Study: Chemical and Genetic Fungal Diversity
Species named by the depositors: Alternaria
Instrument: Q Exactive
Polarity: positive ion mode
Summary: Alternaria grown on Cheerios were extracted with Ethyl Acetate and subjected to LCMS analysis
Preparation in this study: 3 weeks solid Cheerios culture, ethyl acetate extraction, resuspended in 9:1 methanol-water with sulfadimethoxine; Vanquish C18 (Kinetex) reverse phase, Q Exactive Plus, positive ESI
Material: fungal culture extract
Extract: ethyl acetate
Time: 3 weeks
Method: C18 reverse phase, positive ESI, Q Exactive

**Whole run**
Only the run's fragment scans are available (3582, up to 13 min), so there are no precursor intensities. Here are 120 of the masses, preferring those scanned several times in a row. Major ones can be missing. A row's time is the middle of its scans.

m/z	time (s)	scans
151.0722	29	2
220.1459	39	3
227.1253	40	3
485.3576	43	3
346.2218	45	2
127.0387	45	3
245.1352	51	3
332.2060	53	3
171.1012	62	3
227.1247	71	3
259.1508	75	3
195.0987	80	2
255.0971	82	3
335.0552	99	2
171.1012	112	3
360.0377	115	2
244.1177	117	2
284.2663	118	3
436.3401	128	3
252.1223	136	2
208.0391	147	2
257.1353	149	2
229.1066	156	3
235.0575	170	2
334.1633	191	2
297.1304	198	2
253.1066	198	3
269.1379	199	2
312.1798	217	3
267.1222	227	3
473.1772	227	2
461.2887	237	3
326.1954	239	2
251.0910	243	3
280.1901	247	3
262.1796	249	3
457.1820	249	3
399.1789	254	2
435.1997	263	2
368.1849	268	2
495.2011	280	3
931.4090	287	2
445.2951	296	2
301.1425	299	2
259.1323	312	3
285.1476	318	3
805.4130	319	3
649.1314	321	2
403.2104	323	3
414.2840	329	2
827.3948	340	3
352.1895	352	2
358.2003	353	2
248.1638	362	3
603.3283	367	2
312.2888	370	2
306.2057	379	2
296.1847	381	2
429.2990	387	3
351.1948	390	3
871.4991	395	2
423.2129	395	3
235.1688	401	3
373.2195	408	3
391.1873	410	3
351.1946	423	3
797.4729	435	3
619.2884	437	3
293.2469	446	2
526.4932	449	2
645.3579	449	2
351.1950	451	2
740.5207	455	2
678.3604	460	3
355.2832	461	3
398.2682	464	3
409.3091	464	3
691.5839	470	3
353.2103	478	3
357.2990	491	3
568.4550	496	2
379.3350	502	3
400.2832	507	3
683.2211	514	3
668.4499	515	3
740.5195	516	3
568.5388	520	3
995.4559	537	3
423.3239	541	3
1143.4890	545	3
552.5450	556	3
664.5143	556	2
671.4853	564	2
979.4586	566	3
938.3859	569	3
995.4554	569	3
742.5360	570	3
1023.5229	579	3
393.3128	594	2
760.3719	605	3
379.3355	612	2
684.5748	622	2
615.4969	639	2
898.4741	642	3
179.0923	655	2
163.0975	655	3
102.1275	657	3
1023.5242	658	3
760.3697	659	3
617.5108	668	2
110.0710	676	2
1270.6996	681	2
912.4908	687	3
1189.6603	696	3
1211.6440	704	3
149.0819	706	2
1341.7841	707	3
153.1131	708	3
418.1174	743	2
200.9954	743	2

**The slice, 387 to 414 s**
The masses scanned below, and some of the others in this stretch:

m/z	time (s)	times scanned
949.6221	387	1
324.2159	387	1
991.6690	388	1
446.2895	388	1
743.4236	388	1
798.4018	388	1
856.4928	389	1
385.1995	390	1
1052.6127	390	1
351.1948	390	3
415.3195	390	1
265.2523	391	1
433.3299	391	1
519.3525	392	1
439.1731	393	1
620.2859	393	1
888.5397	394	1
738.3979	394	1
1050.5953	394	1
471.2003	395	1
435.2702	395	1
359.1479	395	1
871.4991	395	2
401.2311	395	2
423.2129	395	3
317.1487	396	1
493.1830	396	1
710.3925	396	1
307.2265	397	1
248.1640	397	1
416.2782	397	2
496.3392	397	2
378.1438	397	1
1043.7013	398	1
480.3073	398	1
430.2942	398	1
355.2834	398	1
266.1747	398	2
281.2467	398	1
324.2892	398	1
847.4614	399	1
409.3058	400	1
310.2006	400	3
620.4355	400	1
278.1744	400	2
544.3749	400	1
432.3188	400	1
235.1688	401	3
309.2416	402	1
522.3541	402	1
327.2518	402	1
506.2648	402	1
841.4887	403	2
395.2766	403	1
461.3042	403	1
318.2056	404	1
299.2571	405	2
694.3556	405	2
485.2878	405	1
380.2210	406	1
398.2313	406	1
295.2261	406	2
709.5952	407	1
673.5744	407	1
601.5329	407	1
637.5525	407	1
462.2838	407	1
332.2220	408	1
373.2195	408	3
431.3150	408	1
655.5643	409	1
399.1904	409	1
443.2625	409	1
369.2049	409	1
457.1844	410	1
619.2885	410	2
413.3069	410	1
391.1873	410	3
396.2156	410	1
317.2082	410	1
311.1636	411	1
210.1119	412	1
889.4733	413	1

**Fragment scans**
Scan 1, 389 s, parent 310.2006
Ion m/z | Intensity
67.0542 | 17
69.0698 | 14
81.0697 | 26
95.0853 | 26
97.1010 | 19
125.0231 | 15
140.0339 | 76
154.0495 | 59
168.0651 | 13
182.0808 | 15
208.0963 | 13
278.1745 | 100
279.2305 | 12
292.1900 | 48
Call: Composition C17H28NO4+; not identified further. Estimated probability 1.00.
Annotated peaks:
67.0542 C5H7+
69.0698 C5H9+
81.0697 C6H9+
95.0853 C7H11+
97.1010 C7H13+
125.0231 C6H5O3+
140.0339 C6H6NO3+
154.0495 C7H8NO3+
168.0651 C8H10NO3+
182.0808 C9H12NO3+
208.0963 C11H14NO3+
278.1745 C16H24NO3+ loss of CH4O
292.1900 C17H26NO3+ loss of H2O

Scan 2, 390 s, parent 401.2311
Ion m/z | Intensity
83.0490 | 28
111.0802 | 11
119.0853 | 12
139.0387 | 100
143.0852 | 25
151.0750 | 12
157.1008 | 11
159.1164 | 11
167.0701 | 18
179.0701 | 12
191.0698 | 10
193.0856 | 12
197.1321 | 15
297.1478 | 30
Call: Ion C24H33O5+, likely [M+H]+ of C24H32O5; structure open. Estimated probability 0.91.
Annotated peaks:
83.0490 C5H7O+
111.0802 C7H11O+
119.0853 C9H11+
139.0387 C7H7O3+
143.0852 C11H11+
151.0750 C9H11O2+
157.1008 C12H13+
159.1164 C12H15+
167.0701 C9H11O3+
179.0701 C10H11O3+
191.0698 C11H11O3+
193.0856 C11H13O3+
197.1321 C15H17+
297.1478 C19H21O3+

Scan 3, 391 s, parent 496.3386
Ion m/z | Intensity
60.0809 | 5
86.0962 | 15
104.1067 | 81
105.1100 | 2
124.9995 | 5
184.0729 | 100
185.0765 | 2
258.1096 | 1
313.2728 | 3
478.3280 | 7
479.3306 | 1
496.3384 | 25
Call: [M+H]+ of LPC 16:0, C24H50NO7P (rule-based lipid annotation).
Annotated peaks:
60.0809 C3H10N+
86.0962 C5H12N+
104.1067 C5H14NO+
124.9995 C2H6O4P+
184.0729 C5H15NO4P+
478.3280 C24H49NO6P+ loss of H2O
496.3384 precursor

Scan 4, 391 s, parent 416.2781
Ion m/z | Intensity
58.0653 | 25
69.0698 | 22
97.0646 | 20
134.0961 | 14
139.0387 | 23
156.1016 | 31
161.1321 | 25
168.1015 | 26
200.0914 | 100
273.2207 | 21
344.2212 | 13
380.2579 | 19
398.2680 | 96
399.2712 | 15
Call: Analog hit: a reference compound | CCC(C)c1c(O)c(C(=O)C2C3C(C)CC(C)CC3C=CC2C2(C)OC2C)c(O)n1C | [M+H]+ | delta -14.0157 | -CH2. Likely C25H37NO4, observed as [M+H]+. The formula is firmer than the structure.
Annotated peaks:
69.0698 C5H9+
97.0646 C6H9O+
156.1016 C8H14NO2+
161.1321 C12H17+
168.1015 C9H14NO2+
200.0914 C9H14NO4+
344.2212 C21H30NO3+ loss of C4H8O
380.2579 C25H34NO2+ loss of 2 H2O
398.2680 C25H36NO3+ loss of H2O

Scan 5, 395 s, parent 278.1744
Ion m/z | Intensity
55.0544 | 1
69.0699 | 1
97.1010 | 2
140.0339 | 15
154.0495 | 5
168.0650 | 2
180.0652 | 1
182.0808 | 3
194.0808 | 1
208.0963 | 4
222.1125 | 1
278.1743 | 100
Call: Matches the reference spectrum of 2-hydroxy-6,6a,8,10-tetramethyl-6,7,8,9,10,10a-hexahydroisochromeno[4,3-c]pyridin-1-one. Formula C16H23NO3, ion [M+H]+, structure CC1CC(C)C2c3c(ccn(O)c3=O)OC(C)C2(C)C1.
Annotated peaks:
140.0339 C6H6NO3+
154.0495 C7H8NO3+
168.0650 C8H10NO3+
180.0652 C9H10NO3+ loss of C7H14
182.0808 C9H12NO3+ loss of C7H12
194.0808 C10H12NO3+ loss of C6H12
208.0963 C11H14NO3+ loss of C5H10
222.1125 C12H16NO3+ loss of C4H8
278.1743 precursor

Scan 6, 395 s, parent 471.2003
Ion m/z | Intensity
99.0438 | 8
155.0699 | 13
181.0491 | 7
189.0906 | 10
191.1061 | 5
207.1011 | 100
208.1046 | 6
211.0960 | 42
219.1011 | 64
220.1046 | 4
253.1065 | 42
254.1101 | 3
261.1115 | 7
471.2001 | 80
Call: Ion C26H31O8+, likely [M+H]+ of C26H30O8; structure open. Estimated probability 0.88.
Annotated peaks:
99.0438 C5H7O2+
155.0699 C8H11O3+
181.0491 C9H9O4+
189.0906 C12H13O2+
191.1061 C12H15O2+
207.1011 C12H15O3+
211.0960 C11H15O4+
219.1011 C13H15O3+
253.1065 C13H17O5+
261.1115 C15H17O4+
471.2001 precursor

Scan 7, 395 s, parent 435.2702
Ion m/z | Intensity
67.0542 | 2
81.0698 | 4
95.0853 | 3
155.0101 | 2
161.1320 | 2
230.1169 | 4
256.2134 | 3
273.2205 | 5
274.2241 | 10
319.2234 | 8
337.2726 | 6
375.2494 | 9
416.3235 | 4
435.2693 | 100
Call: Tentative composition C23H40NaO6+. Estimated probability 0.63.
Annotated peaks:
67.0542 C5H7+
81.0698 C6H9+
95.0853 C7H11+
161.1320 C12H17+
273.2205 C19H29O+
319.2234 C18H32NaO3+
337.2726 C21H37O3+ loss of C2H3NaO3
375.2494 C21H36NaO4+ loss of C2H4O2
435.2693 precursor

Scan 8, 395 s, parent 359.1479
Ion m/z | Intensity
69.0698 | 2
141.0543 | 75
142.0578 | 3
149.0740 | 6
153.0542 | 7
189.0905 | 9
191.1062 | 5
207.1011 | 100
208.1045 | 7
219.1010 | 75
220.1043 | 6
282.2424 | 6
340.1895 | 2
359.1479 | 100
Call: Ion C20H23O6+, likely [M+H]+ of C20H22O6; structure open. Estimated probability 0.89.
Candidates for C20H22O6 [M+H]+, with the chance of each:
dicitrinone D, CC1=C2C(=COC(C)C2C)C(O)=C(Cc2c(O)c(C)c(C)oc2=O)C1=O: 0.37
none of these: 0.63
Annotated peaks:
141.0543 C7H9O3+
153.0542 C8H9O3+
189.0905 C12H13O2+
191.1062 C12H15O2+
207.1011 C12H15O3+
219.1010 C13H15O3+
359.1479 precursor

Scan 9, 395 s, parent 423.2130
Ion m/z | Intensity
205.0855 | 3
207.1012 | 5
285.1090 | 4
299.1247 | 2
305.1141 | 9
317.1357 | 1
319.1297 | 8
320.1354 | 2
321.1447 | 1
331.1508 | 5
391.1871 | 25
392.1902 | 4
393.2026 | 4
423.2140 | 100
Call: Appears at about the same time as scan 2, and the two masses fit one molecule, C24H32O5, as [M+H]+ there and [M+Na]+ here. So this ion is probably C24H32NaO5+.
Annotated peaks:
205.0855 C12H13O3+
207.1012 C12H15O3+
285.1090 C15H18NaO4+
299.1247 C16H20NaO4+
305.1141 C18H18NaO3+
317.1357 C16H22NaO5+
319.1297 C19H20NaO3+
321.1447 C19H22NaO3+
331.1508 C17H24NaO5+ loss of C7H8
391.1871 C23H28NaO4+ loss of CH4O
393.2026 C23H30NaO4+ loss of CH2O
423.2140 precursor

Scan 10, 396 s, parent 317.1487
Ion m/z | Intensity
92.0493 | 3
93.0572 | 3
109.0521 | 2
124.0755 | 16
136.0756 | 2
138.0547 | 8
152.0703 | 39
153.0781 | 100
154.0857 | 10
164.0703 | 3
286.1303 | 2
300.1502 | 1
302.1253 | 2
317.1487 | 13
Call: Ion C17H21N2O4+, likely [M+H]+ of C17H20N2O4; structure open. Estimated probability 0.97. Likely class: Benzene and substituted derivatives.
Annotated peaks:
124.0755 C7H10NO+
138.0547 C7H8NO2+
152.0703 C8H10NO2+
153.0781 C8H11NO2+•
154.0857 C8H12NO2+
317.1487 precursor

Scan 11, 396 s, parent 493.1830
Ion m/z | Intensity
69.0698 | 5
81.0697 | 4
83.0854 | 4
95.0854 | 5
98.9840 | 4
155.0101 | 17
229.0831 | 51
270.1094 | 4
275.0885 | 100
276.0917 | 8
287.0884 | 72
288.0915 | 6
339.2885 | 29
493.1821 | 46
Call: Elutes with scan 6, and the two masses fit one molecule, C26H30O8, as [M+H]+ there and [M+Na]+ here. So this ion is probably C26H30NaO8+.
Annotated peaks:
69.0698 C5H9+
81.0697 C6H9+
83.0854 C6H11+
95.0854 C7H11+
229.0831 C12H14NaO3+
275.0885 C13H16NaO5+
287.0884 C14H16NaO5+
493.1821 precursor

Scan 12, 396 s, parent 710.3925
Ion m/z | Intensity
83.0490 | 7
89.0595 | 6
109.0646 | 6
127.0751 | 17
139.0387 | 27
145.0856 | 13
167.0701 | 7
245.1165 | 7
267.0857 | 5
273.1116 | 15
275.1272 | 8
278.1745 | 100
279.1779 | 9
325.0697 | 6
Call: Candidate ion formulas, none certain: C33H60NO15+ 0.26. By mass alone: 145.0856 C7H13O3+, 139.0387 C7H7O3+, 127.0751 C7H11O2+, 109.0646 C7H9O+, 89.0595 C4H9O2+, 83.0490 C5H7O+.

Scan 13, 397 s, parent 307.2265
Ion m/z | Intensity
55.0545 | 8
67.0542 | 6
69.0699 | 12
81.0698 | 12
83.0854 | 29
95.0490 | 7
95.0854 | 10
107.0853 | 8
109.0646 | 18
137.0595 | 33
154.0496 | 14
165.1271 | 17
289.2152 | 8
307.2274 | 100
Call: Composition C19H31O3+; not identified further. Estimated probability 1.00.
Annotated peaks:
55.0545 C4H7+
67.0542 C5H7+
69.0699 C5H9+
81.0698 C6H9+
83.0854 C6H11+
95.0490 C6H7O+
95.0854 C7H11+
107.0853 C8H11+
109.0646 C7H9O+
137.0595 C8H9O2+
165.1271 C11H17O+
289.2152 C19H29O2+ loss of H2O
307.2274 precursor

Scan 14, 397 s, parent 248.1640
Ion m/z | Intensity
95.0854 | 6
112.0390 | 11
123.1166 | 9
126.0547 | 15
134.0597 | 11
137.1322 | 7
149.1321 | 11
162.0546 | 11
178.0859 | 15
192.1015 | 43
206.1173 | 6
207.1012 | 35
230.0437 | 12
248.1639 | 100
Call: Ion C15H22NO2+, likely [M+H]+ of C15H21NO2; structure open. Estimated probability 0.93.
Annotated peaks:
95.0854 C7H11+
112.0390 C5H6NO2+
123.1166 C9H15+
126.0547 C6H8NO2+
134.0597 C8H8NO+
137.1322 C10H17+
149.1321 C11H17+ loss of C4H5NO2
162.0546 C9H8NO2+ loss of C6H14
178.0859 C10H12NO2+ loss of C5H10
192.1015 C11H14NO2+ loss of C4H8
206.1173 C12H16NO2+ loss of C3H6
248.1639 precursor

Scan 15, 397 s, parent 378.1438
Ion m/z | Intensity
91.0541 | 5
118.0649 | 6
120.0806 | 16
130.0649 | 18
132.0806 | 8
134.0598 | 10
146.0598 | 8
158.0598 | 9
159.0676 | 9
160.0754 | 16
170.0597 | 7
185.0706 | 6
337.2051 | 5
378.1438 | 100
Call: Tentative composition C21H20N3O4+. Estimated probability 0.58.
Annotated peaks:
91.0541 C7H7+
118.0649 C8H8N+
120.0806 C8H10N+
130.0649 C9H8N+
132.0806 C9H10N+
134.0598 C8H8NO+
146.0598 C9H8NO+
158.0598 C10H8NO+
159.0676 C10H9NO+•
160.0754 C10H10NO+
170.0597 C11H8NO+
185.0706 C11H9N2O+
378.1438 precursor

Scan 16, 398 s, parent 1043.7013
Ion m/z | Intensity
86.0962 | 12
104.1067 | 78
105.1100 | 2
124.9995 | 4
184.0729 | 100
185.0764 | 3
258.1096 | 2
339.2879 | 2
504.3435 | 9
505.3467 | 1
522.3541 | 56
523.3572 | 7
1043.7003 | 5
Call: Composition C52H105N2O14P2+; not identified further. Estimated probability 0.99. Likely class: Glycerophospholipids.
Annotated peaks:
86.0962 C5H12N+
104.1067 C5H14NO+
124.9995 C2H6O4P+
184.0729 C5H15NO4P+
504.3435 C26H51NO6P+
1043.7003 precursor

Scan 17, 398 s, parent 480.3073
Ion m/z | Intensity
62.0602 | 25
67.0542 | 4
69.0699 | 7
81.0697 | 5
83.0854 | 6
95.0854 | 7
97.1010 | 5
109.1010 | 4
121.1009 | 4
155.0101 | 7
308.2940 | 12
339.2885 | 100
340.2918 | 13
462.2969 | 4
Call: Fragments are those of a lysophosphatidylethanolamine. Mass fits LPE 18:1, C23H46NO7P, as [M+H]+. Double-bond position and branching are not determined.
Annotated peaks:
62.0602 C2H8NO+
69.0699 C5H9+
81.0697 C6H9+
83.0854 C6H11+
95.0854 C7H11+
97.1010 C7H13+
121.1009 C9H13+
155.0101 C3H8O5P+
308.2940 C20H38NO+
339.2885 C21H39O3+
462.2969 C23H45NO6P+ loss of H2O

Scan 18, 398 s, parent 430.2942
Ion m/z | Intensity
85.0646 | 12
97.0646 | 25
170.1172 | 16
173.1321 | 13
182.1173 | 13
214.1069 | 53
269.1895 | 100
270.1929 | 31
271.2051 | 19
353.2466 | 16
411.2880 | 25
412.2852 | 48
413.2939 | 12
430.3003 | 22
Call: Tentative composition C26H40NO4+. Estimated probability 0.71.
Annotated peaks:
85.0646 C5H9O+
97.0646 C6H9O+
170.1172 C9H16NO2+
173.1321 C13H17+
182.1173 C10H16NO2+
214.1069 C10H16NO4+
269.1895 C19H25O+
271.2051 C19H27O+
353.2466 C24H33O2+ loss of C2H7NO2
412.2852 C26H38NO3+ loss of H2O

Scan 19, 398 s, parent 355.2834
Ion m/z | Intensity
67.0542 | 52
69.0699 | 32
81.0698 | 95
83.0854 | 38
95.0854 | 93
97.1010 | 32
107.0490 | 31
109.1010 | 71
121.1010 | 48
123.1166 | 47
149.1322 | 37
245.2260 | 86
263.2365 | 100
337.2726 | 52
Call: Ion C21H39O4+, likely [M+H]+ of C21H38O4; structure open. Estimated probability 0.96.
Annotated peaks:
67.0542 C5H7+
69.0699 C5H9+
81.0698 C6H9+
83.0854 C6H11+
95.0854 C7H11+
97.1010 C7H13+
107.0490 C7H7O+
109.1010 C8H13+
121.1010 C9H13+
123.1166 C9H15+
149.1322 C11H17+
245.2260 C18H29+
263.2365 C18H31O+ loss of C3H8O3
337.2726 C21H37O3+ loss of H2O

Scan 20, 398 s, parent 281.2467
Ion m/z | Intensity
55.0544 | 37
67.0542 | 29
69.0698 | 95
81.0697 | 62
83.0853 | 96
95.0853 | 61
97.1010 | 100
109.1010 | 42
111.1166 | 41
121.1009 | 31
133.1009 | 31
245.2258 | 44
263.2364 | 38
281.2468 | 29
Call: Composition C18H33O2+; not identified further. Estimated probability 1.00. Likely class: Fatty Acyls.
Annotated peaks:
55.0544 C4H7+
67.0542 C5H7+
69.0698 C5H9+
81.0697 C6H9+
83.0853 C6H11+
95.0853 C7H11+
97.1010 C7H13+
109.1010 C8H13+
111.1166 C8H15+
121.1009 C9H13+
133.1009 C10H13+
245.2258 C18H29+ loss of 2 H2O
263.2364 C18H31O+ loss of H2O
281.2468 precursor

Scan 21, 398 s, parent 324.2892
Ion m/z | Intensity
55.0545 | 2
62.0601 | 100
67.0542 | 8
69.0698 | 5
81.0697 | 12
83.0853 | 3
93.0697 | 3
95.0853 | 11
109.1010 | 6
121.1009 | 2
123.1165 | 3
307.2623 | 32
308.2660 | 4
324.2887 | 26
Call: [M+H]+ of NAE 18:2, C20H37NO2. Estimated probability 0.96.
Annotated peaks:
62.0601 C2H8NO+
67.0542 C5H7+
69.0698 C5H9+
81.0697 C6H9+
95.0853 C7H11+
109.1010 C8H13+
307.2623 C20H35O2+ loss of NH3
324.2887 precursor

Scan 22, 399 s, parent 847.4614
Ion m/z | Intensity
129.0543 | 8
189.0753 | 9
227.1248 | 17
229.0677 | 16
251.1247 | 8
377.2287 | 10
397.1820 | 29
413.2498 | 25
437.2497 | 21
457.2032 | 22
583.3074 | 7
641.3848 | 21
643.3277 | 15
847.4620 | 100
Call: By mass alone: 129.0543 C6H9O3+.

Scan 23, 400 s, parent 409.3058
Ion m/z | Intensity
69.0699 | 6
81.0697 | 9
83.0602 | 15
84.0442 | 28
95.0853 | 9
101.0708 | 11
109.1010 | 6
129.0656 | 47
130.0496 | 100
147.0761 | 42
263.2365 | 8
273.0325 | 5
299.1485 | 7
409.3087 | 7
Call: C23H40N2O4, seen as [M+H]+: FA 18:2 amide of glutamine. Double-bond position and branching are not determined. Belongs to N-acyl amide.
Annotated peaks:
69.0699 C5H9+
81.0697 C6H9+
83.0602 C4H7N2+
84.0442 C4H6NO+
95.0853 C7H11+
101.0708 C4H9N2O+
109.1010 C8H13+
129.0656 C5H9N2O2+
130.0496 C5H8NO3+
147.0761 C5H11N2O3+
263.2365 C18H31O+
409.3087 precursor

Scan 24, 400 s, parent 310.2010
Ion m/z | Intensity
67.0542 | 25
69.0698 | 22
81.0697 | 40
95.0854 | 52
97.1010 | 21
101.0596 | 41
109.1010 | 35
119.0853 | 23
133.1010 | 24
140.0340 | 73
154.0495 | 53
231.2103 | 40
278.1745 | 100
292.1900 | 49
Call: Composition C17H28NO4+; not identified further. Estimated probability 1.00.
Annotated peaks:
67.0542 C5H7+
69.0698 C5H9+
81.0697 C6H9+
95.0854 C7H11+
97.1010 C7H13+
101.0596 C5H9O2+
109.1010 C8H13+
119.0853 C9H11+
133.1010 C10H13+
140.0340 C6H6NO3+
154.0495 C7H8NO3+
278.1745 C16H24NO3+ loss of CH4O
292.1900 C17H26NO3+ loss of H2O

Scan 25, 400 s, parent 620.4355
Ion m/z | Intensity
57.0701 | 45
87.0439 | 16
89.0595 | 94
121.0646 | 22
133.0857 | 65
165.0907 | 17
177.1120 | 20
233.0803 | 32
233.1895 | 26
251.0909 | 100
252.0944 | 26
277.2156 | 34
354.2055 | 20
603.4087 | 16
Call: Ion C32H62NO10+, likely [M+NH4]+ of C32H58O10; structure open. Estimated probability 0.92.
Candidates for C32H58O10 [M+NH4]+, with the chance of each:
Igepal CA, CC(C)(C)CC(C)(C)c1ccc(OCCOCCOCCOCCOCCOCCOCCOCCOCCO)cc1: 0.48
CCCCCCCCc1ccc(OCCOCCOCCOCCOCCOCCOCCOCCOCCO)cc1: 0.10
none of these: 0.42
Annotated peaks:
57.0701 C4H9+
87.0439 C4H7O2+
89.0595 C4H9O2+
121.0646 C8H9O+
133.0857 C6H13O3+
165.0907 C10H13O2+
177.1120 C8H17O4+
233.0803 C13H13O4+
233.1895 C16H25O+
251.0909 C13H15O5+
277.2156 C18H29O2+
603.4087 C32H59O10+ loss of NH3

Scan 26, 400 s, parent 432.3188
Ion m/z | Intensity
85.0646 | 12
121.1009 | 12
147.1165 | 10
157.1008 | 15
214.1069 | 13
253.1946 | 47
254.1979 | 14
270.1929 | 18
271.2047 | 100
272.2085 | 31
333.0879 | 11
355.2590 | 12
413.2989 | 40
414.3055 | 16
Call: By mass alone: 157.1008 C12H13+, 147.1165 C11H15+, 121.1009 C9H13+, 85.0646 C5H9O+.

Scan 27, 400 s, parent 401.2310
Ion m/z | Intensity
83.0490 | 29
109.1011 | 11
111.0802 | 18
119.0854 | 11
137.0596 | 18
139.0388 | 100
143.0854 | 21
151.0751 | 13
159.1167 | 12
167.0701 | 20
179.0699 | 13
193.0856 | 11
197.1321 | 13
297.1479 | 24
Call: Composition C24H33O5+; not identified further. Estimated probability 1.00.
Annotated peaks:
83.0490 C5H7O+
109.1011 C8H13+
111.0802 C7H11O+
119.0854 C9H11+
137.0596 C8H9O2+
139.0388 C7H7O3+
143.0854 C11H11+
151.0751 C9H11O2+
159.1167 C12H15+
167.0701 C9H11O3+
179.0699 C10H11O3+
193.0856 C11H13O3+
197.1321 C15H17+
297.1479 C19H21O3+

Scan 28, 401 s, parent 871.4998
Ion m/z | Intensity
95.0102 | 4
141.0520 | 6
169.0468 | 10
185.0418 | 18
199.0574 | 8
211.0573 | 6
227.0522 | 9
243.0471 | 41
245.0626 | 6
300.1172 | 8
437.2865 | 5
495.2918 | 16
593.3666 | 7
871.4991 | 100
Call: Tentative composition C43H76NaO16+. Estimated probability 0.67.
Candidates for C43H76O16 [M+Na]+, with the chance of each:
CCC(C)CC(C)CC(C)C(OC1OC(COC(C)=O)C(O)C(O)C1O)C(C)C=C(C)C(O)C(C)C=C(C)C(O)C(C)C=C(C)C(=O)OCC(O)C(O)C(O)C(O)CO: 0.11
CCC(C)CC(C)CC(C)C(OC1OC(COC(C)=O)C(O)C(O)C1O)C(C)C=C(C)C(O)C(C)C=C(C)C(O)C(C)C=C(C)C(=O)OC(C(O)CO)C(O)C(O)CO: 0.07
none of these: 0.82
Annotated peaks:
95.0102 C3H4NaO2+
141.0520 C5H10NaO3+
169.0468 C6H10NaO4+
185.0418 C6H10NaO5+
199.0574 C7H12NaO5+
211.0573 C8H12NaO5+
227.0522 C8H12NaO6+
243.0471 C8H12NaO7+
245.0626 C8H14NaO7+
437.2865 C23H42NaO6+
495.2918 C25H44NaO8+
871.4991 precursor

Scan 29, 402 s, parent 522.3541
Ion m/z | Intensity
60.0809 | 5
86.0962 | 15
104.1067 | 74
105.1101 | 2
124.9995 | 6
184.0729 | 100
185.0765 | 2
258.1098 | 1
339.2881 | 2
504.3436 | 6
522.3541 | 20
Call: LPC 18:1, C26H52NO7P, [M+H]+; lysophosphatidylcholine by its class-specific fragments. The chain is known only by its carbons and double bonds.
Annotated peaks:
60.0809 C3H10N+
86.0962 C5H12N+
104.1067 C5H14NO+
124.9995 C2H6O4P+
184.0729 C5H15NO4P+
504.3436 C26H51NO6P+ loss of H2O
522.3541 precursor

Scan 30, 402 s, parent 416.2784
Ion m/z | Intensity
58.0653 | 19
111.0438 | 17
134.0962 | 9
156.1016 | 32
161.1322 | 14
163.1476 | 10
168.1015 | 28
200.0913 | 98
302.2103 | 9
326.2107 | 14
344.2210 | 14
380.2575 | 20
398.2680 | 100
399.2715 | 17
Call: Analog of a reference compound (CCC(C)c1c(O)c(C(=O)C2C3C(C)CC(C)CC3C=CC2C2(C)OC2C)c(O)n1C); mass difference -14.0157, -CH2. So [M+H]+ of C25H37NO4. Reads as one CH2 fewer (demethylated form or lower homolog). The link is tentative.
Annotated peaks:
156.1016 C8H14NO2+
161.1322 C12H17+
163.1476 C12H19+
168.1015 C9H14NO2+
200.0913 C9H14NO4+
302.2103 C19H28NO2+
326.2107 C21H28NO2+ loss of C4H10O2
344.2210 C21H30NO3+ loss of C4H8O
380.2575 C25H34NO2+ loss of 2 H2O
398.2680 C25H36NO3+ loss of H2O

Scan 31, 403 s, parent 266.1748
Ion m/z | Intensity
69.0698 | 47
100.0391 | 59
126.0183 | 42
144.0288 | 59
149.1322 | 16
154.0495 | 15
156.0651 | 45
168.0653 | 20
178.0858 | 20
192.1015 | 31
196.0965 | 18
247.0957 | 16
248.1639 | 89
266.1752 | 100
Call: Ion C15H24NO3+, likely [M+H]+ of C15H23NO3; structure open. Estimated probability 0.80.
Annotated peaks:
69.0698 C5H9+
100.0391 C4H6NO2+
126.0183 C5H4NO3+
149.1322 C11H17+
154.0495 C7H8NO3+
156.0651 C7H10NO3+
168.0653 C8H10NO3+ loss of C7H14
178.0858 C10H12NO2+ loss of C5H12O
192.1015 C11H14NO2+ loss of C4H10O
196.0965 C10H14NO3+ loss of C5H10
248.1639 C15H22NO2+ loss of H2O
266.1752 precursor

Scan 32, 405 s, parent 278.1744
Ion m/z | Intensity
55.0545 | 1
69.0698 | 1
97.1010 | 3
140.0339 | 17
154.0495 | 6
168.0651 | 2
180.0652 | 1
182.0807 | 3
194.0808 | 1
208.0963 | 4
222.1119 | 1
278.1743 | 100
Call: Composition C16H24NO3+; not identified further. Possibly formed in the source. Estimated probability 1.00.
Annotated peaks:
55.0545 C4H7+
69.0698 C5H9+
97.1010 C7H13+
140.0339 C6H6NO3+
154.0495 C7H8NO3+
168.0651 C8H10NO3+
180.0652 C9H10NO3+ loss of C7H14
182.0807 C9H12NO3+ loss of C7H12
194.0808 C10H12NO3+ loss of C6H12
208.0963 C11H14NO3+ loss of C5H10
278.1743 precursor

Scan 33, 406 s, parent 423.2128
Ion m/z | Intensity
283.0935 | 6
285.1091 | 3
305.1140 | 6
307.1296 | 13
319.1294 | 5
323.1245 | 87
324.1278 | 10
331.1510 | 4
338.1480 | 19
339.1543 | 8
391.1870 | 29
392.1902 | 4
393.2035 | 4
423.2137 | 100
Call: This mass peaks at the same time as that of scan 2, and the two masses fit one molecule, C24H32O5, as [M+H]+ there and [M+Na]+ here. The ion is then C24H32NaO5+.
Annotated peaks:
283.0935 C15H16NaO4+
305.1140 C18H18NaO3+
307.1296 C18H20NaO3+
319.1294 C19H20NaO3+
323.1245 C18H20NaO4+
331.1510 C17H24NaO5+ loss of C7H8
338.1480 C19H23NaO4+•
391.1870 C23H28NaO4+ loss of CH4O
393.2035 C23H30NaO4+ loss of CH2O
423.2137 precursor

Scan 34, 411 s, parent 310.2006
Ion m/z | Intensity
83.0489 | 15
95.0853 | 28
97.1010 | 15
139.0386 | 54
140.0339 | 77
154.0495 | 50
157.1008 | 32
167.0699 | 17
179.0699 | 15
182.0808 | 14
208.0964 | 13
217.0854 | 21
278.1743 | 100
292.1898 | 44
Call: Composition C17H28NO4+; not identified further. Estimated probability 1.00.
Annotated peaks:
83.0489 C5H7O+
95.0853 C7H11+
97.1010 C7H13+
139.0386 C7H7O3+
140.0339 C6H6NO3+
154.0495 C7H8NO3+
157.1008 C12H13+
167.0699 C9H11O3+
179.0699 C10H11O3+
182.0808 C9H12NO3+
208.0964 C11H14NO3+
278.1743 C16H24NO3+ loss of CH4O
292.1898 C17H26NO3+ loss of H2O

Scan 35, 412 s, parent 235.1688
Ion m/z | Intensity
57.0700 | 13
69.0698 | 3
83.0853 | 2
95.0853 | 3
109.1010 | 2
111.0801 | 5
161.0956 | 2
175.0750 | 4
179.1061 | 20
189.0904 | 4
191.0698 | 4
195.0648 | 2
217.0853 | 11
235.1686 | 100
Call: Ion C15H23O2+, likely [M+H]+ of C15H22O2; structure open. Estimated probability 0.93.
Candidates for C15H22O2 [M+H]+, with the chance of each:
3,5-Ditert-butyl-4-hydroxybenzaldehyde, CC(C)(C)c1cc(C=O)cc(C(C)(C)C)c1O: 0.37
3,5-Di-tert-butylsalicylaldehyde, CC(C)(C)c1cc(C=O)c(O)c(C(C)(C)C)c1: 0.19
3,5-Di-tert-butylbenzoic acid, CC(C)(C)c1cc(C(=O)O)cc(C(C)(C)C)c1: 0.04
none of these: 0.40
Annotated peaks:
57.0700 C4H9+
69.0698 C5H9+
83.0853 C6H11+
95.0853 C7H11+
109.1010 C8H13+
111.0801 C7H11O+
161.0956 C11H13O+ loss of C4H10O
179.1061 C11H15O2+ loss of C4H8
235.1686 precursor

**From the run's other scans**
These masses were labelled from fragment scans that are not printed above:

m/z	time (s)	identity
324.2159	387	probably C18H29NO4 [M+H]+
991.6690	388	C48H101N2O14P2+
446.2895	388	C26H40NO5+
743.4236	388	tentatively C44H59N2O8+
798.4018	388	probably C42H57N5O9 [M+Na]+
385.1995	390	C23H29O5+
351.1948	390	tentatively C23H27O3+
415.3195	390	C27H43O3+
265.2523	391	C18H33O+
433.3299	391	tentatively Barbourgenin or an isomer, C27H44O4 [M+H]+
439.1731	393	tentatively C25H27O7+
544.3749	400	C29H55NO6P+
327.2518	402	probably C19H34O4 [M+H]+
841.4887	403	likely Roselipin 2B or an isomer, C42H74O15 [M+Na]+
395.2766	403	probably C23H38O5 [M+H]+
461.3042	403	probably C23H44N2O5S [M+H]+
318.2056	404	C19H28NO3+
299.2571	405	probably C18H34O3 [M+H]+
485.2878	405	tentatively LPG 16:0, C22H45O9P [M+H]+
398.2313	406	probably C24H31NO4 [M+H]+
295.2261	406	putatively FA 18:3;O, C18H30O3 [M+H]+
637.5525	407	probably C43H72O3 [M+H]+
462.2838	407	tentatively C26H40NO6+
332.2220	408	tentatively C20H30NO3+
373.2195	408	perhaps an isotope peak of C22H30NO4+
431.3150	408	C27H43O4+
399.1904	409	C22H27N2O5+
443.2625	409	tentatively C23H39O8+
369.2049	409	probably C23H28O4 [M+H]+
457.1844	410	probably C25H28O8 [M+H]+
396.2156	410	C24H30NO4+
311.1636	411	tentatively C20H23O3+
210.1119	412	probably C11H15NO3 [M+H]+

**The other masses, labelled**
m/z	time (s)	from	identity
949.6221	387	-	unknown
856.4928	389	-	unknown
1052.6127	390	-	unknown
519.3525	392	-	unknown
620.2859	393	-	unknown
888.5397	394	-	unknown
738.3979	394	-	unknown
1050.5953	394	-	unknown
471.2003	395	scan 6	probably C26H30O8 [M+H]+
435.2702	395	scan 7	tentatively C23H40NaO6+
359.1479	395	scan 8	probably C20H22O6 [M+H]+
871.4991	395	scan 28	tentatively C43H76NaO16+
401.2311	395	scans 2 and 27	probably C24H32O5 [M+H]+
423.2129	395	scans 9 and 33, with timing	probably [M+Na]+ of the molecule that gives 401.2311 (C24H32O5)
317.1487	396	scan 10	probably C17H20N2O4 [M+H]+
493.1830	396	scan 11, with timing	probably [M+Na]+ of the molecule that gives 471.2003 (C26H30O8)
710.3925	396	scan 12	unknown
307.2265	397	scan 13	C19H31O3+
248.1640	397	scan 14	probably C15H21NO2 [M+H]+
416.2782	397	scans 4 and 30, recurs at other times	probably C25H37NO4 [M+H]+ (perhaps background, or a peak's tail)
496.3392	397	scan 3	LPC 16:0, C24H50NO7P [M+H]+
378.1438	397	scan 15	tentatively C21H20N3O4+
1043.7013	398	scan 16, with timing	probably [2M+H]+ of the molecule that gives 522.3541 (LPC 18:1)
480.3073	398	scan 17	LPE 18:1, C23H46NO7P [M+H]+
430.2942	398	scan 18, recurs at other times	tentatively C26H40NO4+ (perhaps background, or a peak's tail)
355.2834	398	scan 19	probably C21H38O4 [M+H]+
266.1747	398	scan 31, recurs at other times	probably C15H23NO3 [M+H]+ (perhaps background, or a peak's tail)
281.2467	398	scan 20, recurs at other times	C18H33O2+ (perhaps background, or a peak's tail)
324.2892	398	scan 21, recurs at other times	NAE 18:2, C20H37NO2 [M+H]+ (perhaps background, or a peak's tail)
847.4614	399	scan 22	unknown
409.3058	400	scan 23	putatively FA 18:2 amide of glutamine, C23H40N2O4 [M+H]+
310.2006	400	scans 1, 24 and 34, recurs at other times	C17H28NO4+ (perhaps background, or a peak's tail)
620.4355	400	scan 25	probably C32H58O10 [M+NH4]+
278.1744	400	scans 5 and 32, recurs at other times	putatively 2-hydroxy-6,6a,8,10-tetramethyl-6,7,8,9,10,10a-hexahydroisochromeno[4,3-c]pyridin-1-one, C16H23NO3 [M+H]+ (perhaps background, or a peak's tail)
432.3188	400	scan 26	unknown
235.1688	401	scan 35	probably C15H22O2 [M+H]+
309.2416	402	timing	probably [M+H-H2O]+ of the molecule that gives 327.2518 (C19H34O4)
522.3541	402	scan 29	LPC 18:1, C26H52NO7P [M+H]+
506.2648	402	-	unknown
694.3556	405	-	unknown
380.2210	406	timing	probably [M+H-H2O]+ of the molecule that gives 398.2313 (C24H31NO4)
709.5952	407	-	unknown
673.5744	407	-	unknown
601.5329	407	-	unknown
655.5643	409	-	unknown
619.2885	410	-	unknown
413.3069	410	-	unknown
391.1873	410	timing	probably [M+Na]+ of the molecule that gives 369.2049 (C23H28O4)
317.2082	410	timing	probably [M+Na]+ of the molecule that gives 295.2261 (putatively FA 18:3;O)
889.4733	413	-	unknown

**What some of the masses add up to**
- At 395 s, 2 masses probably come from one molecule, C26H30O8: 471.2003 [M+H]+ and 493.1830 [M+Na]+.
- At 395 s, 2 masses probably come from one molecule, C24H32O5: 401.2311 [M+H]+ and 423.2129 [M+Na]+.
- At 402 s, 2 masses probably come from one molecule, LPC 18:1 (C26H52NO7P): 522.3541 [M+H]+ and 1043.7013 [2M+H]+.
- At 402 s, 2 masses probably come from one molecule, C19H34O4: 327.2518 [M+H]+ and 309.2416 [M+H-H2O]+.
- At 406 s, 2 masses probably come from one molecule, C24H31NO4: 398.2313 [M+H]+ and 380.2210 [M+H-H2O]+.
- At 406 s, 2 masses probably come from one molecule, putatively FA 18:3;O (C18H30O3): 295.2261 [M+H]+ and 317.2082 [M+Na]+.
- At 409 s, 2 masses probably come from one molecule, C23H28O4: 369.2049 [M+H]+ and 391.1873 [M+Na]+.